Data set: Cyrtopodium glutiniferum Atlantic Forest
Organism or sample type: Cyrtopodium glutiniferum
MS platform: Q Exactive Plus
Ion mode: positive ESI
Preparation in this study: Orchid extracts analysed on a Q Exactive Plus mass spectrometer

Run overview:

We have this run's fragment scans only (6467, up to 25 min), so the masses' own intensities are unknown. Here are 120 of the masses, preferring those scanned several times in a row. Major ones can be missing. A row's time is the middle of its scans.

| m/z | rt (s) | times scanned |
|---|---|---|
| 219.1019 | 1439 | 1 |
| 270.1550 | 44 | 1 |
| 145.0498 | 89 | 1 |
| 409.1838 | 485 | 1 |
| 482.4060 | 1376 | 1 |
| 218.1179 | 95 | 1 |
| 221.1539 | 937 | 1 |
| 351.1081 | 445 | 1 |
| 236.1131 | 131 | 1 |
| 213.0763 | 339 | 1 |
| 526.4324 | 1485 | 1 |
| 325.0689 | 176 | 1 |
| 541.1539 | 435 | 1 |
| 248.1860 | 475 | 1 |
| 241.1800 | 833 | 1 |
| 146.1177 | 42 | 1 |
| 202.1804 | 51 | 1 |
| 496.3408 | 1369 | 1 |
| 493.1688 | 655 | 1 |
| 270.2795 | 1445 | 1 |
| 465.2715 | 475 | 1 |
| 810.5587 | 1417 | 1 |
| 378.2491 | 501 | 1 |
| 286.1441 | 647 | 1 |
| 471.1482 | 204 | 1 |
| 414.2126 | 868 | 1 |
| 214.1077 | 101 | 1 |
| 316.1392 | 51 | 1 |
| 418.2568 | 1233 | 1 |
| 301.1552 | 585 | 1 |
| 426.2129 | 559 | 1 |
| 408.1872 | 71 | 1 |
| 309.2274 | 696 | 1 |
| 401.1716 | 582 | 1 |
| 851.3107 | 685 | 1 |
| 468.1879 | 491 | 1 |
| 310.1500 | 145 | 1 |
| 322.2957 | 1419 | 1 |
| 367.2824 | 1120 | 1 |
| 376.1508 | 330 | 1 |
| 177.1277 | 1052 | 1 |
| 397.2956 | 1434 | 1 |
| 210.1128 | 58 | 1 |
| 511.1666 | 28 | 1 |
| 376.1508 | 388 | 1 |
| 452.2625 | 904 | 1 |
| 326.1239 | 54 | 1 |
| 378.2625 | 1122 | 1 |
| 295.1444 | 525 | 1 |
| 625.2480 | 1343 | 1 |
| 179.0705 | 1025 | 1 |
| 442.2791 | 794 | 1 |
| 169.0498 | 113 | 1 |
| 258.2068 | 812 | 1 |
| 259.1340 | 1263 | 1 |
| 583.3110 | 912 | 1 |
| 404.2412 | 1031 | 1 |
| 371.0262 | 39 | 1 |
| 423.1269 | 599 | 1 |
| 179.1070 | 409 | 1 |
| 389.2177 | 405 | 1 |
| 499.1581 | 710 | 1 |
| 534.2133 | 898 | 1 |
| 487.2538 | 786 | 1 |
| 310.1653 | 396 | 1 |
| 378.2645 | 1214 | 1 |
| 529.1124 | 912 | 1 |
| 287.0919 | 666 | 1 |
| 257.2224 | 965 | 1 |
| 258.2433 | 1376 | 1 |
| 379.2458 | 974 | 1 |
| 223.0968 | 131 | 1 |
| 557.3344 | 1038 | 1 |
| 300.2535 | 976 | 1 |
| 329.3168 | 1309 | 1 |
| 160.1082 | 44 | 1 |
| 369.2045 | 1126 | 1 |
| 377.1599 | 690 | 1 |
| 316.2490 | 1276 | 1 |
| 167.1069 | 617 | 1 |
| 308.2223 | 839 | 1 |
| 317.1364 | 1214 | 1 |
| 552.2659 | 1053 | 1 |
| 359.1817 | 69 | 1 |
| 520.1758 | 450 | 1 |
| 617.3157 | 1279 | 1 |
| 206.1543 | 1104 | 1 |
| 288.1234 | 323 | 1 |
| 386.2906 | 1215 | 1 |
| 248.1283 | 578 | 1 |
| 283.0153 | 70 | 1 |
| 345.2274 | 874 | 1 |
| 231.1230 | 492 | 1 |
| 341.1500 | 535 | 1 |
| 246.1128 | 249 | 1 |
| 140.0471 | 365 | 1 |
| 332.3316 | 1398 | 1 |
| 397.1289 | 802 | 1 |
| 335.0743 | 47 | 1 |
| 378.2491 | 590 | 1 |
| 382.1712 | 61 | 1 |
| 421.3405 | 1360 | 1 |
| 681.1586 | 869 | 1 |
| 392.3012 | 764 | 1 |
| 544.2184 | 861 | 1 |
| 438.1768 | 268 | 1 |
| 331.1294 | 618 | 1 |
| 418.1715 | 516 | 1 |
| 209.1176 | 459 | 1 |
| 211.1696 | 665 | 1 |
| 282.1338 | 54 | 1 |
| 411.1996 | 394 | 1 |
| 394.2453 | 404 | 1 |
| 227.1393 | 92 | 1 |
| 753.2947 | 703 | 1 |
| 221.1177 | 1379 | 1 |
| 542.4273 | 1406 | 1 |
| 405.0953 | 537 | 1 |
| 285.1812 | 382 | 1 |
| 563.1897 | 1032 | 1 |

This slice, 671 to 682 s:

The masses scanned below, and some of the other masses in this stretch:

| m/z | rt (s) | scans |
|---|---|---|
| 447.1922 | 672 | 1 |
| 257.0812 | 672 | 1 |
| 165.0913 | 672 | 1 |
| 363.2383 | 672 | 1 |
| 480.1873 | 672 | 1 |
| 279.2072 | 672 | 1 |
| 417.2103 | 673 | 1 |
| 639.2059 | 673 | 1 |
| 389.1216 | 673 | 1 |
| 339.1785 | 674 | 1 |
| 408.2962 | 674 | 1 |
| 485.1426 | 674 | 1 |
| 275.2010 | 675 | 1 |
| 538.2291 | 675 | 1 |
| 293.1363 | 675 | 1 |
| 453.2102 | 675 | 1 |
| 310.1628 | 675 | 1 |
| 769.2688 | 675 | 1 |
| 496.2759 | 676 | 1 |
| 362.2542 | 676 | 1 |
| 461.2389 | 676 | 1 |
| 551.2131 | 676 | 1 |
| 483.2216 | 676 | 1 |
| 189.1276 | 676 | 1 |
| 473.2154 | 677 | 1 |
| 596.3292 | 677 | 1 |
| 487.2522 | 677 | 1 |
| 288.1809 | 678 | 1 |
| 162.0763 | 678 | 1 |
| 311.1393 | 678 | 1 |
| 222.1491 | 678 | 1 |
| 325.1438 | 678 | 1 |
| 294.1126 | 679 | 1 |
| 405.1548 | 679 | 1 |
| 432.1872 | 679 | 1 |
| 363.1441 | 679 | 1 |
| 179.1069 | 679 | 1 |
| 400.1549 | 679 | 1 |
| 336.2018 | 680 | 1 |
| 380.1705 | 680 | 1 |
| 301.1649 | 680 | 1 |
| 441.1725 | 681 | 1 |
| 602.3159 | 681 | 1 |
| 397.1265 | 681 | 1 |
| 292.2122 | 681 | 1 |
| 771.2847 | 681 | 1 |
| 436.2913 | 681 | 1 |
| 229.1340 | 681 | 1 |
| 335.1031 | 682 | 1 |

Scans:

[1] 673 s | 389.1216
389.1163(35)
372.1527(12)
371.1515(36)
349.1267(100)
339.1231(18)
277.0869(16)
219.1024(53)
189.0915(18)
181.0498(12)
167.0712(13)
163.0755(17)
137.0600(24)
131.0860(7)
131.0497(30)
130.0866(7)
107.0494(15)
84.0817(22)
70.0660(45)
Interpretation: Low-mass fragments fit 167.0712 C9H11O3+, 131.0860 C10H11+, 130.0866 C6H12NO2+, 107.0494 C7H7O+.

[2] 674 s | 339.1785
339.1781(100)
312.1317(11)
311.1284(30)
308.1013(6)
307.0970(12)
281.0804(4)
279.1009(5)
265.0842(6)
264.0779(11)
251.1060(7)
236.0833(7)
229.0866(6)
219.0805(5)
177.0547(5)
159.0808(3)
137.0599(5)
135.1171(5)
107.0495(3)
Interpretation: Low-mass fragments fit 159.0808 C11H11O+, 135.1171 C10H15+, 107.0495 C7H7O+.

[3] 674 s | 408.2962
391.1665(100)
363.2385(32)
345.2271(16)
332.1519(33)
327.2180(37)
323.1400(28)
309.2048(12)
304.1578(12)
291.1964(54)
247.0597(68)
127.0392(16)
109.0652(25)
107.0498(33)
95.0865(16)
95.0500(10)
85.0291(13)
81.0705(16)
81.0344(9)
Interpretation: Composition C20H42NO7+; not identified further. A better scan would help confirm this.

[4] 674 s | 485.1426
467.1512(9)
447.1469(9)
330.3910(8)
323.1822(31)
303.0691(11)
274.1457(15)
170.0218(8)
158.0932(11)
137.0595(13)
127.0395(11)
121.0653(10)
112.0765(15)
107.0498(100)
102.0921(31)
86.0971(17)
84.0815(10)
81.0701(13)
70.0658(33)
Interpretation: Low-mass fragments fit 158.0932 C6H12N3O2+, 127.0395 C6H7O3+, 121.0653 C8H9O+, 112.0765 C6H10NO+, 107.0498 C7H7O+, 102.0921 C5H12NO+, 86.0971 C5H12N+, 84.0815 C5H10N+, 81.0701 C6H9+, 70.0658 C4H8N+. Possible markers: 86.0971 (leucine or isoleucine immonium), 70.0658 (proline immonium). Ranked ion formulas (unconfirmed): C21H21N6O8+, score 0.12.

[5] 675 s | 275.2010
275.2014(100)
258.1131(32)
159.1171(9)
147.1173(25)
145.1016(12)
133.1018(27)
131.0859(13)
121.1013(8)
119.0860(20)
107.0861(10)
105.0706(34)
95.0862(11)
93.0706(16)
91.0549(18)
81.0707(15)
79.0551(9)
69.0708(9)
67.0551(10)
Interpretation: Composition C18H27O2+; not identified further. Likely class: Fatty Acyls.
Peaks:
m/z 67.0551 C5H7+
m/z 69.0708 C5H9+
m/z 79.0551 C6H7+
m/z 81.0707 C6H9+
m/z 91.0549 C7H7+
m/z 93.0706 C7H9+
m/z 95.0862 C7H11+
m/z 105.0706 C8H9+
m/z 107.0861 C8H11+
m/z 119.0860 C9H11+
m/z 121.1013 C9H13+
m/z 131.0859 C10H11+
m/z 133.1018 C10H13+
m/z 145.1016 C11H13+
m/z 147.1173 C11H15+
m/z 159.1171 C12H15+
m/z 275.2014 precursor

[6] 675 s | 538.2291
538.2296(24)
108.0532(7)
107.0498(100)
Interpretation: Ion formula probably C26H36NO11+.
Peaks:
m/z 107.0498 C7H7O+
m/z 538.2296 precursor

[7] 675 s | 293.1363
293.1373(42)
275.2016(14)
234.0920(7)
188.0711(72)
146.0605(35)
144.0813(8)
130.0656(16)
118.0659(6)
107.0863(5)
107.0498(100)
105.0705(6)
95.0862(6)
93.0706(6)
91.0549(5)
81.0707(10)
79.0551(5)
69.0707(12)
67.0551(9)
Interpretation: Composition C14H22NaO5+; not identified further. A better scan would help confirm this.

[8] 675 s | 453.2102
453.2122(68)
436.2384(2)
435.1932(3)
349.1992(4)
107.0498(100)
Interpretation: Low-mass fragments fit 107.0498 C7H7O+.

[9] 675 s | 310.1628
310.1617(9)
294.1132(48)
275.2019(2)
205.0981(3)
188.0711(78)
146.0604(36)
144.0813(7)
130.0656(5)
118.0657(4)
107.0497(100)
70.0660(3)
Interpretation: Ion C14H25NNaO5+, likely [M+Na]+ of C14H25NO5; structure open. Another ion of the same compound would help confirm this.
Peaks:
m/z 107.0497 C7H7O+
m/z 118.0657 C8H8N+
m/z 130.0656 C9H8N+
m/z 144.0813 C10H10N+
m/z 146.0604 C9H8NO+
m/z 310.1617 precursor

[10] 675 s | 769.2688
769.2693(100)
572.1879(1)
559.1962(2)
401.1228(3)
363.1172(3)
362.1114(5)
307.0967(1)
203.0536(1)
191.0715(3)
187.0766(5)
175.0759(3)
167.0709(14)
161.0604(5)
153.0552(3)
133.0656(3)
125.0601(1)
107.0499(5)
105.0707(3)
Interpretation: Ion C37H46NaO16+, likely [M+Na]+ of C37H46O16; structure open. Another ion of the same compound would help confirm this.
Peaks:
m/z 105.0707 C8H9+
m/z 107.0499 C7H7O+
m/z 125.0601 C7H9O2+
m/z 133.0656 C9H9O+
m/z 153.0552 C8H9O3+
m/z 161.0604 C10H9O2+
m/z 167.0709 C9H11O3+
m/z 175.0759 C11H11O2+
m/z 187.0766 C12H11O2+
m/z 191.0715 C11H11O3+
m/z 203.0536 C6H12NaO6+
m/z 401.1228 C19H22NaO8+
m/z 559.1962 C30H32NaO9+
m/z 769.2693 precursor

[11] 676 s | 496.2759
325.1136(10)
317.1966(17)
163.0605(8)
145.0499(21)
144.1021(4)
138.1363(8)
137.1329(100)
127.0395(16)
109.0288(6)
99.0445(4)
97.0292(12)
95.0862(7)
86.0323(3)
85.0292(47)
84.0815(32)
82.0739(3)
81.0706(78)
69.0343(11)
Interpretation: Composition C22H42NO11+; not identified further.
Peaks:
m/z 69.0343 C4H5O+
m/z 81.0706 C6H9+
m/z 85.0292 C4H5O2+
m/z 95.0862 C7H11+
m/z 97.0292 C5H5O2+
m/z 109.0288 C6H5O2+
m/z 127.0395 C6H7O3+
m/z 137.1329 C10H17+
m/z 145.0499 C6H9O4+
m/z 163.0605 C6H11O5+
m/z 317.1966 C16H29O6+
m/z 325.1136 C12H21O10+

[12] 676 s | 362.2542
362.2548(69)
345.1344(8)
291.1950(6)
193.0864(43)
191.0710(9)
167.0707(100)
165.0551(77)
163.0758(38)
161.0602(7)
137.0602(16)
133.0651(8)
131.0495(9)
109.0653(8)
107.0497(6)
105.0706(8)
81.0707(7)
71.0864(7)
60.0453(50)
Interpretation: Ion formula probably C18H36NO6+. A better scan would help confirm this.
Peaks:
m/z 71.0864 C5H11+
m/z 81.0707 C6H9+
m/z 105.0706 C8H9+
m/z 107.0497 C7H7O+
m/z 109.0653 C7H9O+
m/z 131.0495 C9H7O+
m/z 133.0651 C9H9O+
m/z 137.0602 C8H9O2+
m/z 161.0602 C10H9O2+
m/z 163.0758 C10H11O2+
m/z 165.0551 C9H9O3+
m/z 167.0707 C9H11O3+
m/z 191.0710 C11H11O3+
m/z 193.0864 C11H13O3+
m/z 362.2548 precursor

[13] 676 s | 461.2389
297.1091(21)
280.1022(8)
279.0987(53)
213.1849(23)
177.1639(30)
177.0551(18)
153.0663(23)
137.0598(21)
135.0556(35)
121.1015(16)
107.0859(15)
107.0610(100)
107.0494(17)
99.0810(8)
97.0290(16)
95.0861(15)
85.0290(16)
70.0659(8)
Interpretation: Ion formula probably C22H37O10+. Another ion of the same compound would help confirm this. Much of the strong signal is not assigned to this ion.

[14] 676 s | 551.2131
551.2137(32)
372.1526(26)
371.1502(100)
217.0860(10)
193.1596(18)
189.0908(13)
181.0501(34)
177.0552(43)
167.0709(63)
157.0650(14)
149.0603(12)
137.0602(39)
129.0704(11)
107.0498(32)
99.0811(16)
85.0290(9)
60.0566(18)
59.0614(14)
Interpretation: Ion C27H35O12+, likely [M+H]+ of C27H34O12; structure open.
Candidates for C27H34O12 [M+H]+, with the chance of each:
COc1cc(CC2COC(=O)C2Cc2cc(OC)c(O)c(OC)c2)ccc1OC1OC(CO)C(O)C(O)C1O (in silico) (6%)
COc1cc(CC2COC(=O)C2Cc2cc(OC)c(OC3OC(CO)C(O)C(O)C3O)c(OC)c2)ccc1O (in silico) (4%)
none of these (90%)
Peaks:
m/z 85.0290 C4H5O2+
m/z 99.0811 C6H11O+
m/z 107.0498 C7H7O+
m/z 129.0704 C10H9+
m/z 137.0602 C8H9O2+
m/z 149.0603 C9H9O2+
m/z 157.0650 C11H9O+
m/z 167.0709 C9H11O3+
m/z 177.0552 C10H9O3+
m/z 181.0501 C9H9O4+
m/z 193.1596 C13H21O+
m/z 217.0860 C13H13O3+
m/z 371.1502 C21H23O6+
m/z 551.2137 precursor

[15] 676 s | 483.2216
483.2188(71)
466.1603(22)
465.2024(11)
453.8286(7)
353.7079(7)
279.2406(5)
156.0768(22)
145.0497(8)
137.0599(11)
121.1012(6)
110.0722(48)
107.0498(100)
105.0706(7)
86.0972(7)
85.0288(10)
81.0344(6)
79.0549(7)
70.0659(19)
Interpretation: Low-mass fragments fit 110.0722 C5H8N3+, 107.0498 C7H7O+, 105.0706 C8H9+, 86.0972 C5H12N+, 85.0288 C4H5O2+, 79.0549 C6H7+, 70.0659 C4H8N+. Possible markers: 110.0722 (histidine immonium), 70.0659 (proline immonium).

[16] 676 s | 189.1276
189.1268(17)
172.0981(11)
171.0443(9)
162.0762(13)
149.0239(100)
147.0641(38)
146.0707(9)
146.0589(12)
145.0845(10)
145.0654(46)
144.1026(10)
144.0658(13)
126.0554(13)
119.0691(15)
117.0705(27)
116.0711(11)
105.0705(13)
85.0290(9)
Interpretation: Composition C13H17O+; not identified further. Another ion of the same compound would help confirm this. Much of the strong signal is not assigned to this ion.

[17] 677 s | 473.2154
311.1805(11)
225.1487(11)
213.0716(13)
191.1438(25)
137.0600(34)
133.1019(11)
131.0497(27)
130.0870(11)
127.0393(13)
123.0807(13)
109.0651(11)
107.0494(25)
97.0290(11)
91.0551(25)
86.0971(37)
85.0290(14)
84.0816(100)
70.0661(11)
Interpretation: Low-mass fragments fit 133.1019 C10H13+, 130.0870 C6H12NO2+, 127.0393 C6H7O3+, 123.0807 C8H11O+, 109.0651 C7H9O+, 107.0494 C7H7O+, 97.0290 C5H5O2+, 91.0551 C7H7+, 86.0971 C5H12N+, 85.0290 C4H5O2+, 84.0816 C5H10N+. Possible markers: 91.0551 (benzyl or tropylium), 86.0971 (leucine or isoleucine immonium), 84.0816 (lysine or pipecolate immonium).

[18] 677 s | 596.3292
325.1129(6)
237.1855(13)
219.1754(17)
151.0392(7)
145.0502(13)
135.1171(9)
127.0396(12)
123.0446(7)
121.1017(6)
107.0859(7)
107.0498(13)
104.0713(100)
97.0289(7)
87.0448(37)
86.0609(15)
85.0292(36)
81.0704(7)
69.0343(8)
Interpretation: Ion formula probably C27H50NO13+.
Peaks:
m/z 69.0343 C4H5O+
m/z 81.0704 C6H9+
m/z 85.0292 C4H5O2+
m/z 87.0448 C4H7O2+
m/z 97.0289 C5H5O2+
m/z 107.0498 C7H7O+
m/z 107.0859 C8H11+
m/z 121.1017 C9H13+
m/z 123.0446 C7H7O2+
m/z 127.0396 C6H7O3+
m/z 135.1171 C10H15+
m/z 145.0502 C6H9O4+
m/z 151.0392 C8H7O3+
m/z 219.1754 C15H23O+
m/z 237.1855 C15H25O2+

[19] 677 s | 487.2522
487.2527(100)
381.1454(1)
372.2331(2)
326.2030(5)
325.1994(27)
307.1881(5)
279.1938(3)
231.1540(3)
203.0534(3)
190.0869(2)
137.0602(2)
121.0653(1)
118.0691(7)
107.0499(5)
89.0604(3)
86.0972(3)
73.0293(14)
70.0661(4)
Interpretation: Mass differences fit C6H10O5 to 325.1994. Low-mass fragments fit 107.0499 C7H7O+, 89.0604 C4H9O2+, 86.0972 C5H12N+.

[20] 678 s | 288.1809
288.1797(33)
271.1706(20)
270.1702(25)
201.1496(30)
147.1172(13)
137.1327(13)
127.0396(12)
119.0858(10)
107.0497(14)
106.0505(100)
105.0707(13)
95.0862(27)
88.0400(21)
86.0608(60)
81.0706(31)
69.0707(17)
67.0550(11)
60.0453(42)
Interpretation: Ion C14H26NO5+, likely [M+H]+ of C14H25NO5; structure open.
Peaks:
m/z 60.0453 C2H6NO+
m/z 67.0550 C5H7+
m/z 69.0707 C5H9+
m/z 81.0706 C6H9+
m/z 86.0608 C4H8NO+
m/z 88.0400 C3H6NO2+
m/z 95.0862 C7H11+
m/z 105.0707 C8H9+
m/z 106.0505 C3H8NO3+
m/z 107.0497 C7H7O+
m/z 119.0858 C9H11+
m/z 127.0396 C6H7O3+
m/z 137.1327 C10H17+
m/z 147.1172 C11H15+
m/z 201.1496 C11H21O3+ (C3H5NO2 lost)
m/z 288.1797 precursor

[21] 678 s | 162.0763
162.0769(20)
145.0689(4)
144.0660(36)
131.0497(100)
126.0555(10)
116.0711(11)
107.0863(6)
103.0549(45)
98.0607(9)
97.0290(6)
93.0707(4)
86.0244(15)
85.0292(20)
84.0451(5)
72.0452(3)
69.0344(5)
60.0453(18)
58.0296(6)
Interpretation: Composition C6H12NO4+; not identified further. Much of the strong signal is not assigned to this ion.

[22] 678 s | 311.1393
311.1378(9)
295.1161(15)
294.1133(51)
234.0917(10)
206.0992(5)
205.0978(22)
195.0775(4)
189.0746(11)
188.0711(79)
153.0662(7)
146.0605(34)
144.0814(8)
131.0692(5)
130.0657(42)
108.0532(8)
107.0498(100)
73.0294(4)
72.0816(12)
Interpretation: [M+H]+ of C18H18N2O3; a weak lead is O=C(O)C(Cc1c[nH]c2ccccc12)NCc1ccc(O)cc1 or something close to it.
Candidates for C18H18N2O3 [M+H]+, with the chance of each:
O=C(O)C(Cc1c[nH]c2ccccc12)NCc1ccc(O)cc1 (16%)
none of these (84%)
Peaks:
m/z 72.0816 C4H10N+
m/z 73.0294 C3H5O2+
m/z 107.0498 C7H7O+
m/z 130.0657 C9H8N+
m/z 144.0814 C10H10N+
m/z 146.0605 C9H8NO+
m/z 153.0662 C7H9N2O2+
m/z 188.0711 C11H10NO2+
m/z 195.0775 C9H11N2O3+
m/z 205.0978 C11H13N2O2+
m/z 234.0917 C16H12NO+ (C2H7NO2 lost)
m/z 294.1133 C18H16NO3+ (NH3 lost)
m/z 311.1378 precursor

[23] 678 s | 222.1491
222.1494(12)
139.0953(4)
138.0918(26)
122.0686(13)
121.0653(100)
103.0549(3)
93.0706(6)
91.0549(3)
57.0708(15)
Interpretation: Level 2: C5:0 Tyramine | C13H19NO2 | [M+H]+ | CCCCC(=O)NCCc1ccc(O)cc1.
Peaks:
m/z 57.0708 C4H9+ (piece *CCCC)
m/z 91.0549 C7H7+ benzyl/tropylium
m/z 93.0706 C7H9+
m/z 103.0549 C8H7+
m/z 121.0653 C8H9O+ (piece *CCc1ccc(O)cc1)
m/z 138.0918 C8H12NO+ (piece *NCCc1ccc(O)cc1)
m/z 222.1494 precursor

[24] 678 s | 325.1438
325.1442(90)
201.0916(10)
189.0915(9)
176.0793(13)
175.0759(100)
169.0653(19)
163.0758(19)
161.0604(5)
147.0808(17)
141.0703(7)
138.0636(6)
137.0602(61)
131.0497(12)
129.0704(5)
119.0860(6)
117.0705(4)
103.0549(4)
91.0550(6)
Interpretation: Composition C20H21O4+; not identified further.
Peaks:
m/z 91.0550 C7H7+
m/z 119.0860 C9H11+
m/z 129.0704 C10H9+
m/z 131.0497 C9H7O+
m/z 137.0602 C8H9O2+
m/z 141.0703 C11H9+
m/z 147.0808 C10H11O+
m/z 161.0604 C10H9O2+
m/z 163.0758 C10H11O2+
m/z 169.0653 C12H9O+
m/z 175.0759 C11H11O2+
m/z 189.0915 C12H13O2+
m/z 201.0916 C13H13O2+
m/z 325.1442 precursor

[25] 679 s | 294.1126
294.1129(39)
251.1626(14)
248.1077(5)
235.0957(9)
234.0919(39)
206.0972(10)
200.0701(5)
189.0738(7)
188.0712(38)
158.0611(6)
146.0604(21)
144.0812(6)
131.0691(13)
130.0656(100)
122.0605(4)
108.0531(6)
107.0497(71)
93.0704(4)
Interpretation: Elutes with scan 22, and the two masses fit one molecule, C18H18N2O3, as [M+H]+ there and [M+H-NH3]+ here. The ion is then C18H16NO3+.
Peaks:
m/z 93.0704 C7H9+
m/z 107.0497 C7H7O+
m/z 122.0605 C7H8NO+
m/z 130.0656 C9H8N+
m/z 144.0812 C10H10N+
m/z 146.0604 C9H8NO+
m/z 158.0611 C10H8NO+
m/z 188.0712 C11H10NO2+
m/z 206.0972 C15H12N+ (C3H4O3 lost)
m/z 234.0919 C16H12NO+ (C2H4O2 lost)
m/z 248.1077 C17H14NO+ (CH2O2 lost)
m/z 294.1129 precursor

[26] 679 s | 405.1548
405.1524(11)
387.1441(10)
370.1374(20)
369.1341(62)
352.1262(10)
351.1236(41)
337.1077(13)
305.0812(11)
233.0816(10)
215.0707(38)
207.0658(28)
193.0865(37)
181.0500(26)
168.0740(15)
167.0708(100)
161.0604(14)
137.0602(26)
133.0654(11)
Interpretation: Ion C21H25O8+, likely [M+H]+ of C21H24O8; structure open.
Peaks:
m/z 133.0654 C9H9O+
m/z 137.0602 C8H9O2+
m/z 161.0604 C10H9O2+
m/z 167.0708 C9H11O3+
m/z 181.0500 C9H9O4+
m/z 193.0865 C11H13O3+
m/z 207.0658 C11H11O4+
m/z 215.0707 C13H11O3+
m/z 233.0816 C13H13O4+
m/z 351.1236 C21H19O5+ (3 H2O lost)
m/z 369.1341 C21H21O6+ (2 H2O lost)
m/z 405.1524 precursor

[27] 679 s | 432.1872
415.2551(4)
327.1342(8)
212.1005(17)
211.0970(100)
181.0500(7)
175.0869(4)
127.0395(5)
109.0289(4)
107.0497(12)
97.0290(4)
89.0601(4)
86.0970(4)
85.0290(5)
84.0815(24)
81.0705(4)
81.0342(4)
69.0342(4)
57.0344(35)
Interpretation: Composition C19H30NO10+; not identified further.
Peaks:
m/z 57.0344 C3H5O+
m/z 69.0342 C4H5O+
m/z 85.0290 C4H5O2+
m/z 97.0290 C5H5O2+
m/z 107.0497 C7H7O+
m/z 109.0289 C6H5O2+
m/z 127.0395 C6H7O3+
m/z 181.0500 C9H9O4+
m/z 211.0970 C11H15O4+

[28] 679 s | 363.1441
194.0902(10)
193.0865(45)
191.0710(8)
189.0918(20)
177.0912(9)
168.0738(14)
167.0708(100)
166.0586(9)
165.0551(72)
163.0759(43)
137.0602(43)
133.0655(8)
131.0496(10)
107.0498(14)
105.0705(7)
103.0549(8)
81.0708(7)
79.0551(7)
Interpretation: Composition C19H23O7+; not identified further.
Peaks:
m/z 79.0551 C6H7+
m/z 81.0708 C6H9+
m/z 103.0549 C8H7+
m/z 105.0705 C8H9+
m/z 107.0498 C7H7O+
m/z 131.0496 C9H7O+
m/z 133.0655 C9H9O+
m/z 137.0602 C8H9O2+
m/z 163.0759 C10H11O2+
m/z 165.0551 C9H9O3+
m/z 167.0708 C9H11O3+
m/z 177.0912 C11H13O2+
m/z 189.0918 C12H13O2+
m/z 191.0710 C11H11O3+
m/z 193.0865 C11H13O3+

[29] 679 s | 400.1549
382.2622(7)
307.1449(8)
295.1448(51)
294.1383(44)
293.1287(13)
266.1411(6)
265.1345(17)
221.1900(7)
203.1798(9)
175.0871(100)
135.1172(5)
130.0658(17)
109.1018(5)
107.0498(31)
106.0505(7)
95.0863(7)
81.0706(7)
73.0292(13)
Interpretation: Low-mass fragments fit 135.1172 C10H15+, 130.0658 C9H8N+, 109.1018 C8H13+, 107.0498 C7H7O+, 106.0505 C3H8NO3+, 95.0863 C7H11+, 81.0706 C6H9+. Possible markers: 130.0658 (indole methylene).

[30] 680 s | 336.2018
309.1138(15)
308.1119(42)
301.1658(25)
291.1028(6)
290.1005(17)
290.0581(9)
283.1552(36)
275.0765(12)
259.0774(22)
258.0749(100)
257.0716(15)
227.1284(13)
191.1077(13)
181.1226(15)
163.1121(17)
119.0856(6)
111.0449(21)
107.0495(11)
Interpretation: Mass differences fit H2O + NH3 to 301.1658. Low-mass fragments fit 119.0856 C9H11+, 111.0449 C6H7O2+, 107.0495 C7H7O+.

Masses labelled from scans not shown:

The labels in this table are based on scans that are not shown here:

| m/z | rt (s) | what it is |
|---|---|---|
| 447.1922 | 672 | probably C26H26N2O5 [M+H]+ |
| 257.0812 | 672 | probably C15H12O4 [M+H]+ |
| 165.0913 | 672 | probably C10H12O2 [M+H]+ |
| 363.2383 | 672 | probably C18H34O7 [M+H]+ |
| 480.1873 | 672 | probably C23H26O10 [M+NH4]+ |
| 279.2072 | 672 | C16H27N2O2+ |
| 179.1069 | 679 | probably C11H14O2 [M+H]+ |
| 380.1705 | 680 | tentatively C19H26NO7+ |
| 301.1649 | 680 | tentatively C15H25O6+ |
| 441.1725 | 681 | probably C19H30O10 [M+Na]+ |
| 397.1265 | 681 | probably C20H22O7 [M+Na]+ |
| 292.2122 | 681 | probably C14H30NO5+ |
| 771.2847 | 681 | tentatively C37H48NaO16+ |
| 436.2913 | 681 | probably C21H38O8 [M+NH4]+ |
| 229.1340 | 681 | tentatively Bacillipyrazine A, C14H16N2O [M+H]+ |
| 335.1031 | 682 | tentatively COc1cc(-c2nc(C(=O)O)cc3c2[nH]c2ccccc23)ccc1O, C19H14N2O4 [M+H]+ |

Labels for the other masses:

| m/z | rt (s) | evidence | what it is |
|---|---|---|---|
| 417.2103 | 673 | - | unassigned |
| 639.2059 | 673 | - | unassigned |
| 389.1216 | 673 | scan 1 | unassigned |
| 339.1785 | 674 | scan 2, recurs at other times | unassigned (perhaps background, or a peak's tail) |
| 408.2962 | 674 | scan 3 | probably C20H42NO7+ |
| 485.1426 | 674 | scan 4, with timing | probably [M+Na]+ of the molecule that gives 480.1873 (C23H26O10) |
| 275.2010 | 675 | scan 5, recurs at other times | C18H27O2+ (perhaps background, or a peak's tail) |
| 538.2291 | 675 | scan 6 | tentatively C26H36NO11+ |
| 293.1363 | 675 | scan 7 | probably C14H22NaO5+ |
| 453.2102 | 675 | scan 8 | unassigned |
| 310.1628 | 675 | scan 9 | probably C14H25NO5 [M+Na]+ |
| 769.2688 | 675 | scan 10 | probably C37H46O16 [M+Na]+ |
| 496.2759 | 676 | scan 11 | C22H42NO11+ |
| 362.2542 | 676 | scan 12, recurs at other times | tentatively C18H36NO6+ (perhaps background, or a peak's tail) |
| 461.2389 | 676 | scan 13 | tentatively C22H37O10+ (the spectrum may be mixed) |
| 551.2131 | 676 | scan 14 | probably C27H34O12 [M+H]+ |
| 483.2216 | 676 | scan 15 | unassigned |
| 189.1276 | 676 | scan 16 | probably C13H17O+ (the spectrum may be mixed) |
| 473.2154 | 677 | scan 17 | unassigned |
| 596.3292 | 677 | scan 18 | tentatively C27H50NO13+ |
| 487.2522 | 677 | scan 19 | unassigned |
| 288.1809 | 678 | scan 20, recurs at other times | probably C14H25NO5 [M+H]+ (perhaps background, or a peak's tail) |
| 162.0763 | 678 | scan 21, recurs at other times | probably C6H12NO4+ (the spectrum may be mixed) (perhaps background, or a peak's tail) |
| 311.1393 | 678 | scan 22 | tentatively O=C(O)C(Cc1c[nH]c2ccccc12)NCc1ccc(O)cc1 or an isomer, C18H18N2O3 [M+H]+ |
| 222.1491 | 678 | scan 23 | putatively C5:0 Tyramine, C13H19NO2 [M+H]+ |
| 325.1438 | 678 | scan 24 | C20H21O4+ |
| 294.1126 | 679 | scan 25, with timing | probably [M+H-NH3]+ of the molecule that gives 311.1393 (tentatively O=C(O)C(Cc1c[nH]c2ccccc12)NCc1ccc(O)cc1 or an isomer) |
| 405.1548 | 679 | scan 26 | probably C21H24O8 [M+H]+ |
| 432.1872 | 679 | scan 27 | C19H30NO10+ |
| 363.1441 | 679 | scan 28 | C19H23O7+ |
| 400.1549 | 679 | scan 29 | unassigned |
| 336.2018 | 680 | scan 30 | unassigned |
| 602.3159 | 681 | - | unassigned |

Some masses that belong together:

- At 672 s, 2 masses probably come from one molecule, C23H26O10: 480.1873 [M+NH4]+ and 485.1426 [M+Na]+.
- At 678 s, 2 masses probably come from one molecule, tentatively O=C(O)C(Cc1c[nH]c2ccccc12)NCc1ccc(O)cc1 or an isomer (C18H18N2O3): 311.1393 [M+H]+ and 294.1126 [M+H-NH3]+.